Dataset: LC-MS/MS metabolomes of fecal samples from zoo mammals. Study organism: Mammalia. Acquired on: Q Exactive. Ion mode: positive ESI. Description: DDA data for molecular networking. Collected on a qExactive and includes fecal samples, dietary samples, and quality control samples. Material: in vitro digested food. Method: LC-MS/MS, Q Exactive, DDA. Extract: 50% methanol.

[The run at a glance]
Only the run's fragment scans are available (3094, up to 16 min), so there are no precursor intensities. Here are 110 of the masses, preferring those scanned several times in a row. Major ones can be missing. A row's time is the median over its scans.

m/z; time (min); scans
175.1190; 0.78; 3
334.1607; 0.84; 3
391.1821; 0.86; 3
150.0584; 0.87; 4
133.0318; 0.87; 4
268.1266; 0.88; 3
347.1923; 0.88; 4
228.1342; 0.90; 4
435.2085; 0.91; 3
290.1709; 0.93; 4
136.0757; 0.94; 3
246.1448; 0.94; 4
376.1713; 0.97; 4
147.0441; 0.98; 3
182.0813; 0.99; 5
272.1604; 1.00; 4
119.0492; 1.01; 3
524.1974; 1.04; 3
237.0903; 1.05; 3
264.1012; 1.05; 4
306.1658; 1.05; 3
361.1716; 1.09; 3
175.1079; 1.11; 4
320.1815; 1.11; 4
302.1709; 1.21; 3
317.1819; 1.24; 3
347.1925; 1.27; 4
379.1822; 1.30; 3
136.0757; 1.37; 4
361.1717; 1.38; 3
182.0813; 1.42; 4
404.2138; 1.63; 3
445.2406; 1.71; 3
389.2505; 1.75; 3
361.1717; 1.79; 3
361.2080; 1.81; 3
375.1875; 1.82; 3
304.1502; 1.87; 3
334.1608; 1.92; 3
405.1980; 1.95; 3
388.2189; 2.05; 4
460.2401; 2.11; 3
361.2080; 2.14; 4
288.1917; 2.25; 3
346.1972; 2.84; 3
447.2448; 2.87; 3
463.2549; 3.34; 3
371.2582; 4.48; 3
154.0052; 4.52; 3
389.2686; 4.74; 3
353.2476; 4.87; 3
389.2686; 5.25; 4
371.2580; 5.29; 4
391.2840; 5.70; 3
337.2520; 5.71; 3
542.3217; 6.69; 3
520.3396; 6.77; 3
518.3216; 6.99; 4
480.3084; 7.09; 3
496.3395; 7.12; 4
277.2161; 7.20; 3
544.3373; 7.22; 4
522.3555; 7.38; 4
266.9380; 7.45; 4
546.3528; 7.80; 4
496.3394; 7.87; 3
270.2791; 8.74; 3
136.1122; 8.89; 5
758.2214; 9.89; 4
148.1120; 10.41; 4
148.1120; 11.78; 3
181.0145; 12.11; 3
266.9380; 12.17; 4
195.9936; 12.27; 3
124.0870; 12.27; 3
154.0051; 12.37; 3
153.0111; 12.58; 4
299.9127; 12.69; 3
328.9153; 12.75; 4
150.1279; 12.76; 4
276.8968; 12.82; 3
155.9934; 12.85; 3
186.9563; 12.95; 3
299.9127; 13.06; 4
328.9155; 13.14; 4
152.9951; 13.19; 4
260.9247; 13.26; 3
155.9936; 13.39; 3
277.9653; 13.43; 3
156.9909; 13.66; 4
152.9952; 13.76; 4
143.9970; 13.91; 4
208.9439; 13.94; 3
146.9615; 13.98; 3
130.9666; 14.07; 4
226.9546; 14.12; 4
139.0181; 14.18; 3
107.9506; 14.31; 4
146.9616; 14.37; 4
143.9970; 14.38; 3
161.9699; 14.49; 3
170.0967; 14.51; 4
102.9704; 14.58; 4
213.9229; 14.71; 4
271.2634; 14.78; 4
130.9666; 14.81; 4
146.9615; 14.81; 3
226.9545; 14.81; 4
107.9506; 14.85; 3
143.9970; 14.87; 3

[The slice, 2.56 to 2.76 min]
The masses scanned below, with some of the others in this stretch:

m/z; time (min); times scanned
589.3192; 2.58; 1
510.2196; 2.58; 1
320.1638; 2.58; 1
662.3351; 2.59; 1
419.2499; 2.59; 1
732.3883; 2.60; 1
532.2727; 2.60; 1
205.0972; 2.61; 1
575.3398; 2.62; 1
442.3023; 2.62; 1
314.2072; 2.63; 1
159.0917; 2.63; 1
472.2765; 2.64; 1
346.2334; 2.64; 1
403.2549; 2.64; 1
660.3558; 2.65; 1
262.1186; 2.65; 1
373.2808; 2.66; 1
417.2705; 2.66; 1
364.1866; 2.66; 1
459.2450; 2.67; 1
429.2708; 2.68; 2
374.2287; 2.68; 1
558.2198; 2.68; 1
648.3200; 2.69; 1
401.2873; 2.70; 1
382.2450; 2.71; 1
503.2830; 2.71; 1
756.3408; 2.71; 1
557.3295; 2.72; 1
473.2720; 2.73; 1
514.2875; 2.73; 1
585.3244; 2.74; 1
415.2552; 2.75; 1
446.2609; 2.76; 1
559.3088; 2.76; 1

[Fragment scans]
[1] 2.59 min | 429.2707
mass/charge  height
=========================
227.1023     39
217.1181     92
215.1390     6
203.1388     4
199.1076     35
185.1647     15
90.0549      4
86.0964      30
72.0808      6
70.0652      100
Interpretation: C20H37N4O6+; most likely C20H36N4O6 as [M+H]+. No structure assigned. (p = 0.96).
Annotated peaks: 70.0652: C4H8N+; 72.0808: C4H10N+; 86.0964: C5H12N+; 90.0549: C3H8NO2+; 185.1647: C10H21N2O+; 199.1076: C9H15N2O3+; 203.1388: C9H19N2O3+; 215.1390: C10H19N2O3+; 217.1181: C9H17N2O4+; 227.1023: C10H15N2O4+

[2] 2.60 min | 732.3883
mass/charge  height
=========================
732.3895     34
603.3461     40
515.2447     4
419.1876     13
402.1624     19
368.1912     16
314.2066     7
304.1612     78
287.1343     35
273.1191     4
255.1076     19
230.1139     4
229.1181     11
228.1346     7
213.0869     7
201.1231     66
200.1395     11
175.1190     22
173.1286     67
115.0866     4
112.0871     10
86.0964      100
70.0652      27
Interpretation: Mass differences fit C5H7NO3 to 603.3461. By mass alone: 173.1286 C8H17N2O2+, 112.0871 C5H10N3+, 86.0964 C5H12N+, 70.0652 C4H8N+. Commonly read as 86.0964 (leucine or isoleucine immonium), 70.0652 (proline immonium), though other structures fit. Formula candidates: C29H58N5O16+, score 0.11. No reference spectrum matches.

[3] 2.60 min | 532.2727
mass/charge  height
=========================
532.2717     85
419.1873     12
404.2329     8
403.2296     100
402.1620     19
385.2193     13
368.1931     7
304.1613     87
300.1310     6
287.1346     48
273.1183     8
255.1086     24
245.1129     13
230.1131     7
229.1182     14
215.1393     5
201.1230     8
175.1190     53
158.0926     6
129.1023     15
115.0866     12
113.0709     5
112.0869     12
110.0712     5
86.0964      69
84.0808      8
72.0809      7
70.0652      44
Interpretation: Tentative composition C21H38N7O9+. (p = 0.56).
Annotated peaks: 70.0652: C4H8N+; 72.0809: C4H10N+; 84.0808: C5H10N+; 86.0964: C5H12N+; 110.0712: C5H8N3+; 112.0869: C5H10N3+; 113.0709: C5H9N2O+; 115.0866: C5H11N2O+; 129.1023: C6H13N2O+; 158.0926: C6H12N3O2+; 175.1190: C6H15N4O2+; 201.1230: C9H17N2O3+; 215.1393: C10H19N2O3+; 229.1182: C10H17N2O4+; 230.1131: C9H16N3O4+; 245.1129: C10H17N2O5+; 255.1086: C10H15N4O4+; 287.1346: C11H19N4O5+; 300.1310: C11H18N5O5+; 304.1613: C11H22N5O5+; 368.1931: C16H26N5O5+; 385.2193: C16H29N6O5+; 402.1620: C15H24N5O8+; 403.2296: C16H31N6O6+; 419.1873: C15H27N6O8+; 532.2717: C21H38N7O9+ precursor

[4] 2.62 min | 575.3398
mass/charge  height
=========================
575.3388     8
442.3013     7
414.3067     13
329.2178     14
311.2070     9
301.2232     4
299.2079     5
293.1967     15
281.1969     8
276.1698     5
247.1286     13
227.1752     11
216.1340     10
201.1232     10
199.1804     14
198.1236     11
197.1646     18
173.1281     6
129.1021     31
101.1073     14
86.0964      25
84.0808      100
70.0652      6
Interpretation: C25H47N6O9+; most likely C25H46N6O9 as [M+H]+. No structure assigned. (p = 1.00). Class: Carboxylic acids and derivatives.
Ranked candidates for C25H46N6O9 [M+H]+: 0.14 CC(C)CC(NC(=O)C(CC(C)C)NC(=O)C(CO)NC(=O)C(N)CCCCN)C(=O)NC(CC(=O)O)C(=O)O (in silico); 0.86 other
Annotated peaks: 70.0652: C4H8N+; 84.0808: C5H10N+; 86.0964: C5H12N+; 101.1073: C5H13N2+; 129.1021: C6H13N2O+; 173.1281: C8H17N2O2+; 197.1646: C11H21N2O+; 198.1236: C9H16N3O2+; 199.1804: C11H23N2O+; 201.1232: C9H17N2O3+; 216.1340: C9H18N3O3+; 227.1752: C12H23N2O2+; 247.1286: C10H19N2O5+; 276.1698: C15H22N3O2+; 281.1969: C14H25N4O2+; 299.2079: C14H27N4O3+; 301.2232: C14H29N4O3+; 329.2178: C15H29N4O4+; 414.3067: C20H40N5O4+; 575.3388: C25H47N6O9+ precursor

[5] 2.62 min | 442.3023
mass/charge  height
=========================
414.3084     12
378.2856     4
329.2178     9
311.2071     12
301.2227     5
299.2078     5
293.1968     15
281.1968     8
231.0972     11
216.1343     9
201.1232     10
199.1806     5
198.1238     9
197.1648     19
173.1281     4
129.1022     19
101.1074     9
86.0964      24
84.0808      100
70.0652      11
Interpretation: C21H40N5O5+; most likely C21H39N5O5 as [M+H]+. No structure assigned. (p = 0.92).
Annotated peaks: 70.0652: C4H8N+; 84.0808: C5H10N+; 86.0964: C5H12N+; 101.1074: C5H13N2+; 129.1022: C6H13N2O+; 173.1281: C8H17N2O2+; 197.1648: C11H21N2O+; 198.1238: C9H16N3O2+; 199.1806: C11H23N2O+; 201.1232: C9H17N2O3+; 216.1343: C9H18N3O3+; 231.0972: C9H15N2O5+; 281.1968: C14H25N4O2+; 293.1968: C15H25N4O2+; 299.2078: C14H27N4O3+; 301.2227: C14H29N4O3+; 311.2071: C15H27N4O3+; 329.2178: C15H29N4O4+; 378.2856: C20H36N5O2+ (CH2O2 + H2O lost); 414.3084: C20H40N5O4+ (CO lost)

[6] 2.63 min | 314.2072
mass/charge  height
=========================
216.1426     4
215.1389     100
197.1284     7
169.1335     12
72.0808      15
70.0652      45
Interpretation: [M+H]+ of C15H27N3O4; a weak lead is Val-Pro-Val, CC(C)C(N)C(=O)N1CCCC1C(=O)NC(C(=O)O)C(C)C or something close to it. (p = 0.57).
Annotated peaks: 70.0652: C4H8N+; 72.0808: C4H10N+; 169.1335: C9H17N2O+; 197.1284: C10H17N2O2+; 215.1389: C10H19N2O3+ (C5H9NO lost)

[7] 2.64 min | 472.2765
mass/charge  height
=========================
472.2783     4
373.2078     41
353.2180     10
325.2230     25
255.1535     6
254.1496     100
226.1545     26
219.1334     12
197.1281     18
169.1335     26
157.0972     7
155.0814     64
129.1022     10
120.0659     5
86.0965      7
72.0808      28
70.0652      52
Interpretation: Tentative composition C21H38N5O7+. Another ion of the same compound would help confirm this. (p = 0.74).
Annotated peaks: 70.0652: C4H8N+; 72.0808: C4H10N+; 86.0965: C5H12N+; 120.0659: C4H10NO3+; 129.1022: C6H13N2O+; 155.0814: C7H11N2O2+; 157.0972: C7H13N2O2+; 169.1335: C9H17N2O+; 197.1281: C10H17N2O2+; 219.1334: C9H19N2O4+; 226.1545: C11H20N3O2+; 254.1496: C12H20N3O3+; 353.2180: C17H29N4O4+; 373.2078: C16H29N4O6+ (C5H9NO lost); 472.2783: C21H38N5O7+ precursor

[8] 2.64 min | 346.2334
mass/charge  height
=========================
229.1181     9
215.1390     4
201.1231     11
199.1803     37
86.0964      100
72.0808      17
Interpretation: [M+H]+ of C16H31N3O5; a weak lead is Leu-Leu-Thr, CC(C)CC(N)C(=O)NC(CC(C)C)C(=O)NC(C(=O)O)C(C)O or something close to it. (p = 0.50). Class: Polypeptides.
Annotated peaks: 72.0808: C4H10N+; 86.0964: C5H12N+; 199.1803: C11H23N2O+; 201.1231: C9H17N2O3+; 215.1390: C10H19N2O3+; 229.1181: C10H17N2O4+

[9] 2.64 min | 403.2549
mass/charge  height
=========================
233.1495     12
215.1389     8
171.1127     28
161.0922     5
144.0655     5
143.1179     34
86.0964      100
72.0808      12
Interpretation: C18H35N4O6+; most likely C18H34N4O6 as [M+H]+. No structure assigned. (p = 0.98). Class: Polypeptides.
Annotated peaks: 72.0808: C4H10N+; 86.0964: C5H12N+; 143.1179: C7H15N2O+; 144.0655: C6H10NO3+; 161.0922: C6H13N2O3+; 171.1127: C8H15N2O2+; 215.1389: C10H19N2O3+; 233.1495: C10H21N2O4+

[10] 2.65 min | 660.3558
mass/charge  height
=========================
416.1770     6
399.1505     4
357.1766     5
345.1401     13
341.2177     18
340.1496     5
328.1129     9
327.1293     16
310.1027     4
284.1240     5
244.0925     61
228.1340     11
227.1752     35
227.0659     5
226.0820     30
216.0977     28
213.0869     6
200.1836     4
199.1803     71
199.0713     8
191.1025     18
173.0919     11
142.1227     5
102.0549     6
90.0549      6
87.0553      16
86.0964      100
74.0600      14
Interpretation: By mass alone: 173.0919 C7H13N2O3+, 142.1227 C8H16NO+, 102.0549 C4H8NO2+, 90.0549 C3H8NO2+, 87.0553 C3H7N2O+, 86.0964 C5H12N+, 74.0600 C3H8NO+. Commonly read as 86.0964 (leucine or isoleucine immonium), though other structures fit. Formula: undetermined. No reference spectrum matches.

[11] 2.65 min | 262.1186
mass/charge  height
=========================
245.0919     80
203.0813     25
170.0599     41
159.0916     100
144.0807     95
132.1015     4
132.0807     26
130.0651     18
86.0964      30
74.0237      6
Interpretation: Putatively Trp-gly (C13H15N3O3, [M+H]+): NC(Cc1c[nH]c2ccccc12)C(=O)NCC(=O)O.
Annotated peaks: 74.0237: C2H4NO2+; 130.0651: C9H8N+ indolylmethyl (quinolinium); 132.0807: C9H10N+ (*Cc1c[nH]c2ccccc12); 144.0807: C10H10N+; 159.0916: C10H11N2+ tryptophan immonium; 170.0599: C11H8NO+ (C2H8N2O2 lost); 203.0813: C11H11N2O2+ (C2H5NO lost); 245.0919: C13H13N2O3+ (NH3 lost)

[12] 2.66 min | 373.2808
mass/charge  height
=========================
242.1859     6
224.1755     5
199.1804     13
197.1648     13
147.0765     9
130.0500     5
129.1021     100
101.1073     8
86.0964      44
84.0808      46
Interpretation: C18H37N4O4+; most likely C18H36N4O4 as [M+H]+. No structure assigned. (p = 0.99).
Ranked candidates for C18H36N4O4 [M+H]+: 0.08 Lys-Leu-Leu, CC(C)CC(NC(=O)C(CC(C)C)NC(=O)C(N)CCCCN)C(=O)O; 0.04 Lys-Leu-Ile, CCC(C)C(NC(=O)C(CC(C)C)NC(=O)C(N)CCCCN)C(=O)O; 0.04 Lys-Ile-Leu, CCC(C)C(NC(=O)C(N)CCCCN)C(=O)NC(CC(C)C)C(=O)O; 0.04 Lys-Ile-Ile, CCC(C)C(NC(=O)C(NC(=O)C(N)CCCCN)C(C)CC)C(=O)O; 0.80 other
Annotated peaks: 84.0808: C5H10N+; 86.0964: C5H12N+; 101.1073: C5H13N2+; 129.1021: C6H13N2O+; 130.0500: C5H8NO3+; 147.0765: C5H11N2O3+; 197.1648: C11H21N2O+; 199.1804: C11H23N2O+; 224.1755: C12H22N3O+; 242.1859: C12H24N3O2+

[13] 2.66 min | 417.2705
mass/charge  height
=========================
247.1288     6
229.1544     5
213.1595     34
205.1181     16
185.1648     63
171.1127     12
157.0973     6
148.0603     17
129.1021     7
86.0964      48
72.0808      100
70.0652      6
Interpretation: C19H37N4O6+; most likely C19H36N4O6 as [M+H]+. No structure assigned. (p = 0.96).
Annotated peaks: 70.0652: C4H8N+; 72.0808: C4H10N+; 86.0964: C5H12N+; 129.1021: C6H13N2O+; 148.0603: C5H10NO4+; 157.0973: C7H13N2O2+; 171.1127: C8H15N2O2+; 185.1648: C10H21N2O+; 205.1181: C8H17N2O4+; 213.1595: C11H21N2O2+; 229.1544: C11H21N2O3+; 247.1288: C10H19N2O5+

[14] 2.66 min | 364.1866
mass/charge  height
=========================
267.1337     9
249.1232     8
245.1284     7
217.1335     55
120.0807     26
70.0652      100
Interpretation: [M+H]+ of C18H25N3O5; a weak lead is Pro-Phe-Thr, CC(O)C(NC(=O)C(Cc1ccccc1)NC(=O)C1CCCN1)C(=O)O or something close to it. (p = 0.51).
Ranked candidates for C18H25N3O5 [M+H]+: 0.38 Pro-Phe-Thr, CC(O)C(NC(=O)C(Cc1ccccc1)NC(=O)C1CCCN1)C(=O)O; 0.62 other
Annotated peaks: 70.0652: C4H8N+; 120.0807: C8H10N+; 217.1335: C13H17N2O+; 245.1284: C14H17N2O2+; 249.1232: C13H17N2O3+; 267.1337: C13H19N2O4+ (C5H7NO lost)

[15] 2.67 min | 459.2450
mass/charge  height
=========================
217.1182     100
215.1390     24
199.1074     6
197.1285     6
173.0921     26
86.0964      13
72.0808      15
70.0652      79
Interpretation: The ion is C20H35N4O8+. (p = 0.99).
Annotated peaks: 70.0652: C4H8N+; 72.0808: C4H10N+; 86.0964: C5H12N+; 173.0921: C7H13N2O3+; 197.1285: C10H17N2O2+; 199.1074: C9H15N2O3+; 215.1390: C10H19N2O3+; 217.1182: C9H17N2O4+

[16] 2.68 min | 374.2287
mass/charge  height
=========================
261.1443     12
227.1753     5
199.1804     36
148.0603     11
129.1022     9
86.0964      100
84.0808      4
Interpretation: [M+H]+ of C17H31N3O6; a weak lead is Ile-Ile-Glu, CCC(C)C(N)C(=O)NC(C(=O)NC(CCC(=O)O)C(=O)O)C(C)CC or something close to it. (p = 0.51).
Ranked candidates for C17H31N3O6 [M+H]+: 0.17 Ile-Ile-Glu, CCC(C)C(N)C(=O)NC(C(=O)NC(CCC(=O)O)C(=O)O)C(C)CC; 0.10 Leu-Leu-Glu, CC(C)CC(N)C(=O)NC(CC(C)C)C(=O)NC(CCC(=O)O)C(=O)O; 0.07 Ile-Leu-Glu, CCC(C)C(N)C(=O)NC(CC(C)C)C(=O)NC(CCC(=O)O)C(=O)O; 0.05 Leu-Ile-Glu, CCC(C)C(NC(=O)C(N)CC(C)C)C(=O)NC(CCC(=O)O)C(=O)O; 0.61 other
Annotated peaks: 84.0808: C5H10N+; 86.0964: C5H12N+; 129.1022: C6H13N2O+; 148.0603: C5H10NO4+; 199.1804: C11H23N2O+; 227.1753: C12H23N2O2+; 261.1443: C11H21N2O5+

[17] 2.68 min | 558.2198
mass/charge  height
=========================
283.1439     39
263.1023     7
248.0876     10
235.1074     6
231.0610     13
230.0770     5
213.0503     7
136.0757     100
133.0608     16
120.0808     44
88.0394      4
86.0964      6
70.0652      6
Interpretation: The ion is C26H32N5O9+. (p = 0.98).
Annotated peaks: 70.0652: C4H8N+; 86.0964: C5H12N+; 88.0394: C3H6NO2+; 120.0808: C8H10N+; 133.0608: C4H9N2O3+; 136.0757: C8H10NO+; 213.0503: C8H9N2O5+; 230.0770: C8H12N3O5+; 231.0610: C8H11N2O6+; 235.1074: C12H15N2O3+; 248.0876: C8H14N3O6+; 263.1023: C13H15N2O4+; 283.1439: C17H19N2O2+

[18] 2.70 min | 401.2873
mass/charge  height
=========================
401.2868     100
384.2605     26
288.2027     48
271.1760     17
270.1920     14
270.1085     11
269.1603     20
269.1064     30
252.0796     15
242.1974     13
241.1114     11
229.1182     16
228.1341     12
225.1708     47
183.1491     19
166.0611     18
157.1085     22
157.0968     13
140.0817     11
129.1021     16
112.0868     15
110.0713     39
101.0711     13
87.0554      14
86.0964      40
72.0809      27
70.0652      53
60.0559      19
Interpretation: [M+H]+ of C18H36N6O4; a weak lead is Arg-Ile-Ile, CCC(C)C(NC(=O)C(NC(=O)C(N)CCCN=C(N)N)C(C)CC)C(=O)O or something close to it. (p = 0.51).
Ranked candidates for C18H36N6O4 [M+H]+: 0.10 Arg-Ile-Ile, CCC(C)C(NC(=O)C(NC(=O)C(N)CCCN=C(N)N)C(C)CC)C(=O)O; 0.04 Arg-Leu-Ile, CCC(C)C(NC(=O)C(CC(C)C)NC(=O)C(N)CCCN=C(N)N)C(=O)O; 0.04 Arg-Ile-Leu, CCC(C)C(NC(=O)C(N)CCCN=C(N)N)C(=O)NC(CC(C)C)C(=O)O; 0.82 other
Annotated peaks: 70.0652: C4H8N+; 72.0809: C4H10N+; 86.0964: C5H12N+; 87.0554: C3H7N2O+; 101.0711: C4H9N2O+; 110.0713: C5H8N3+; 112.0868: C5H10N3+; 129.1021: C6H13N2O+; 140.0817: C6H10N3O+; 157.0968: C7H13N2O2+; 157.1085: C6H13N4O+; 166.0611: C7H8N3O2+; 183.1491: C10H19N2O+; 225.1708: C11H21N4O+; 228.1341: C10H18N3O3+; 229.1182: C10H17N2O4+; 242.1974: C11H24N5O+; 269.1603: C12H21N4O3+; 270.1920: C12H24N5O2+; 271.1760: C12H23N4O3+; 288.2027: C12H26N5O3+; 384.2605: C18H34N5O4+ (NH3 lost); 401.2868: C18H37N6O4+ precursor

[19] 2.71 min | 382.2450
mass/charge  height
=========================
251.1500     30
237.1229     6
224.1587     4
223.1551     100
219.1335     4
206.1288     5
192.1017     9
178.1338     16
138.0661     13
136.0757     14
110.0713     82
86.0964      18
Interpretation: C18H32N5O4+; most likely C18H31N5O4 as [M+H]+. No structure assigned. (p = 0.98).
Ranked candidates for C18H31N5O4 [M+H]+: 0.16 CC(C)CC(NC(=O)C(CC(C)C)NC(=O)C(N)Cc1cnc[nH]1)C(=O)O; 0.08 CCC(C)C(NC(=O)C(CC(C)C)NC(=O)C(N)Cc1cnc[nH]1)C(=O)O; 0.08 CCC(C)C(NC(=O)C(NC(=O)C(N)Cc1cnc[nH]1)C(C)CC)C(=O)O; 0.06 CCC(C)C(NC(=O)C(N)Cc1cnc[nH]1)C(=O)NC(CC(C)C)C(=O)O; 0.62 other
Annotated peaks: 86.0964: C5H12N+; 110.0713: C5H8N3+; 136.0757: C8H10NO+; 138.0661: C6H8N3O+; 178.1338: C10H16N3+; 192.1017: C11H14NO2+; 206.1288: C11H16N3O+; 219.1335: C9H19N2O4+; 223.1551: C11H19N4O+; 237.1229: C12H17N2O3+; 251.1500: C12H19N4O2+

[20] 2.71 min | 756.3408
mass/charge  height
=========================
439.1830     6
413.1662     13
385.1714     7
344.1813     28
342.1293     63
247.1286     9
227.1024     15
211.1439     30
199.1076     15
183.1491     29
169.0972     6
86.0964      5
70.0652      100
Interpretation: By mass alone: 169.0972 C8H13N2O2+, 70.0652 C4H8N+. Commonly read as 70.0652 (proline immonium), though other structures fit. Formula: undetermined. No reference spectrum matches.

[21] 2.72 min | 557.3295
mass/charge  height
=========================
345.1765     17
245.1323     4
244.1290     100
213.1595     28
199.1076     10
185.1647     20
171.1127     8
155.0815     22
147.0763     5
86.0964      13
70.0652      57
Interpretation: C25H45N6O8+; most likely C25H44N6O8 as [M+H]+. No structure assigned. (p = 0.94).
Annotated peaks: 70.0652: C4H8N+; 86.0964: C5H12N+; 147.0763: C5H11N2O3+; 155.0815: C7H11N2O2+; 171.1127: C8H15N2O2+; 185.1647: C10H21N2O+; 199.1076: C9H15N2O3+; 213.1595: C11H21N2O2+; 244.1290: C10H18N3O4+; 345.1765: C14H25N4O6+

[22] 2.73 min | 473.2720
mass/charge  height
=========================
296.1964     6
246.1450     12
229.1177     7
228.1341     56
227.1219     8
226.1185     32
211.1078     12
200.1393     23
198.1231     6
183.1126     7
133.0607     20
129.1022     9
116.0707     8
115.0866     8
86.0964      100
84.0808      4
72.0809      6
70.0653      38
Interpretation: C20H37N6O7+; most likely C20H36N6O7 as [M+H]+. No structure assigned. (p = 0.92).
Annotated peaks: 70.0653: C4H8N+; 72.0809: C4H10N+; 84.0808: C5H10N+; 86.0964: C5H12N+; 115.0866: C5H11N2O+; 116.0707: C5H10NO2+; 129.1022: C6H13N2O+; 133.0607: C4H9N2O3+; 183.1126: C9H15N2O2+; 198.1231: C9H16N3O2+; 200.1393: C9H18N3O2+; 211.1078: C10H15N2O3+; 226.1185: C10H16N3O3+; 228.1341: C10H18N3O3+; 229.1177: C10H17N2O4+; 246.1450: C10H20N3O4+; 296.1964: C15H26N3O3+

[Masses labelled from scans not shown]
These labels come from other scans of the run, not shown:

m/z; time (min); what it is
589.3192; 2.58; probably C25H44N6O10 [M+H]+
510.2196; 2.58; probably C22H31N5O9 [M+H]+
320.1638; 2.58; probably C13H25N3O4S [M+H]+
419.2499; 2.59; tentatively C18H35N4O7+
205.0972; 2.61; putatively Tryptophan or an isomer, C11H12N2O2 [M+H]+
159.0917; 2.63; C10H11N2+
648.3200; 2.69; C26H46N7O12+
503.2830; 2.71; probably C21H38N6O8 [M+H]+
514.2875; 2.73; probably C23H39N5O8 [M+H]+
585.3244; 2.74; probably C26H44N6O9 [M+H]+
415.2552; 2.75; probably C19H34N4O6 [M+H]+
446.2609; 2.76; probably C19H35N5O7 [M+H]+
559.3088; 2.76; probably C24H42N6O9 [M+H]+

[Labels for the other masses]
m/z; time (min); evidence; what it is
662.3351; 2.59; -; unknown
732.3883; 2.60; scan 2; unknown
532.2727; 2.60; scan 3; tentatively C21H38N7O9+
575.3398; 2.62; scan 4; probably C25H46N6O9 [M+H]+
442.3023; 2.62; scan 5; probably C21H39N5O5 [M+H]+
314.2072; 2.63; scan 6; tentatively Val-Pro-Val or an isomer, C15H27N3O4 [M+H]+
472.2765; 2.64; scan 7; tentatively C21H38N5O7+
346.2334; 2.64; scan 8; tentatively Leu-Leu-Thr or an isomer, C16H31N3O5 [M+H]+
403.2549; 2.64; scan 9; probably C18H34N4O6 [M+H]+
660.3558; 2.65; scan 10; unknown
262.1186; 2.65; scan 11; putatively Trp-gly, C13H15N3O3 [M+H]+
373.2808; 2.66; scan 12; probably C18H36N4O4 [M+H]+
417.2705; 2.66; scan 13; probably C19H36N4O6 [M+H]+
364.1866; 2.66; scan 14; tentatively Pro-Phe-Thr or an isomer, C18H25N3O5 [M+H]+
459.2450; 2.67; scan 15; C20H35N4O8+
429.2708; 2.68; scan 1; probably C20H36N4O6 [M+H]+
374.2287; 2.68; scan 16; tentatively Ile-Ile-Glu or an isomer, C17H31N3O6 [M+H]+
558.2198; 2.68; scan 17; C26H32N5O9+
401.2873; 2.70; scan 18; tentatively Arg-Ile-Ile or an isomer, C18H36N6O4 [M+H]+
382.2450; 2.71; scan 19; probably C18H31N5O4 [M+H]+
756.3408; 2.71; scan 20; unknown
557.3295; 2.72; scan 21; probably C25H44N6O8 [M+H]+
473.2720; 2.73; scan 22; probably C20H36N6O7 [M+H]+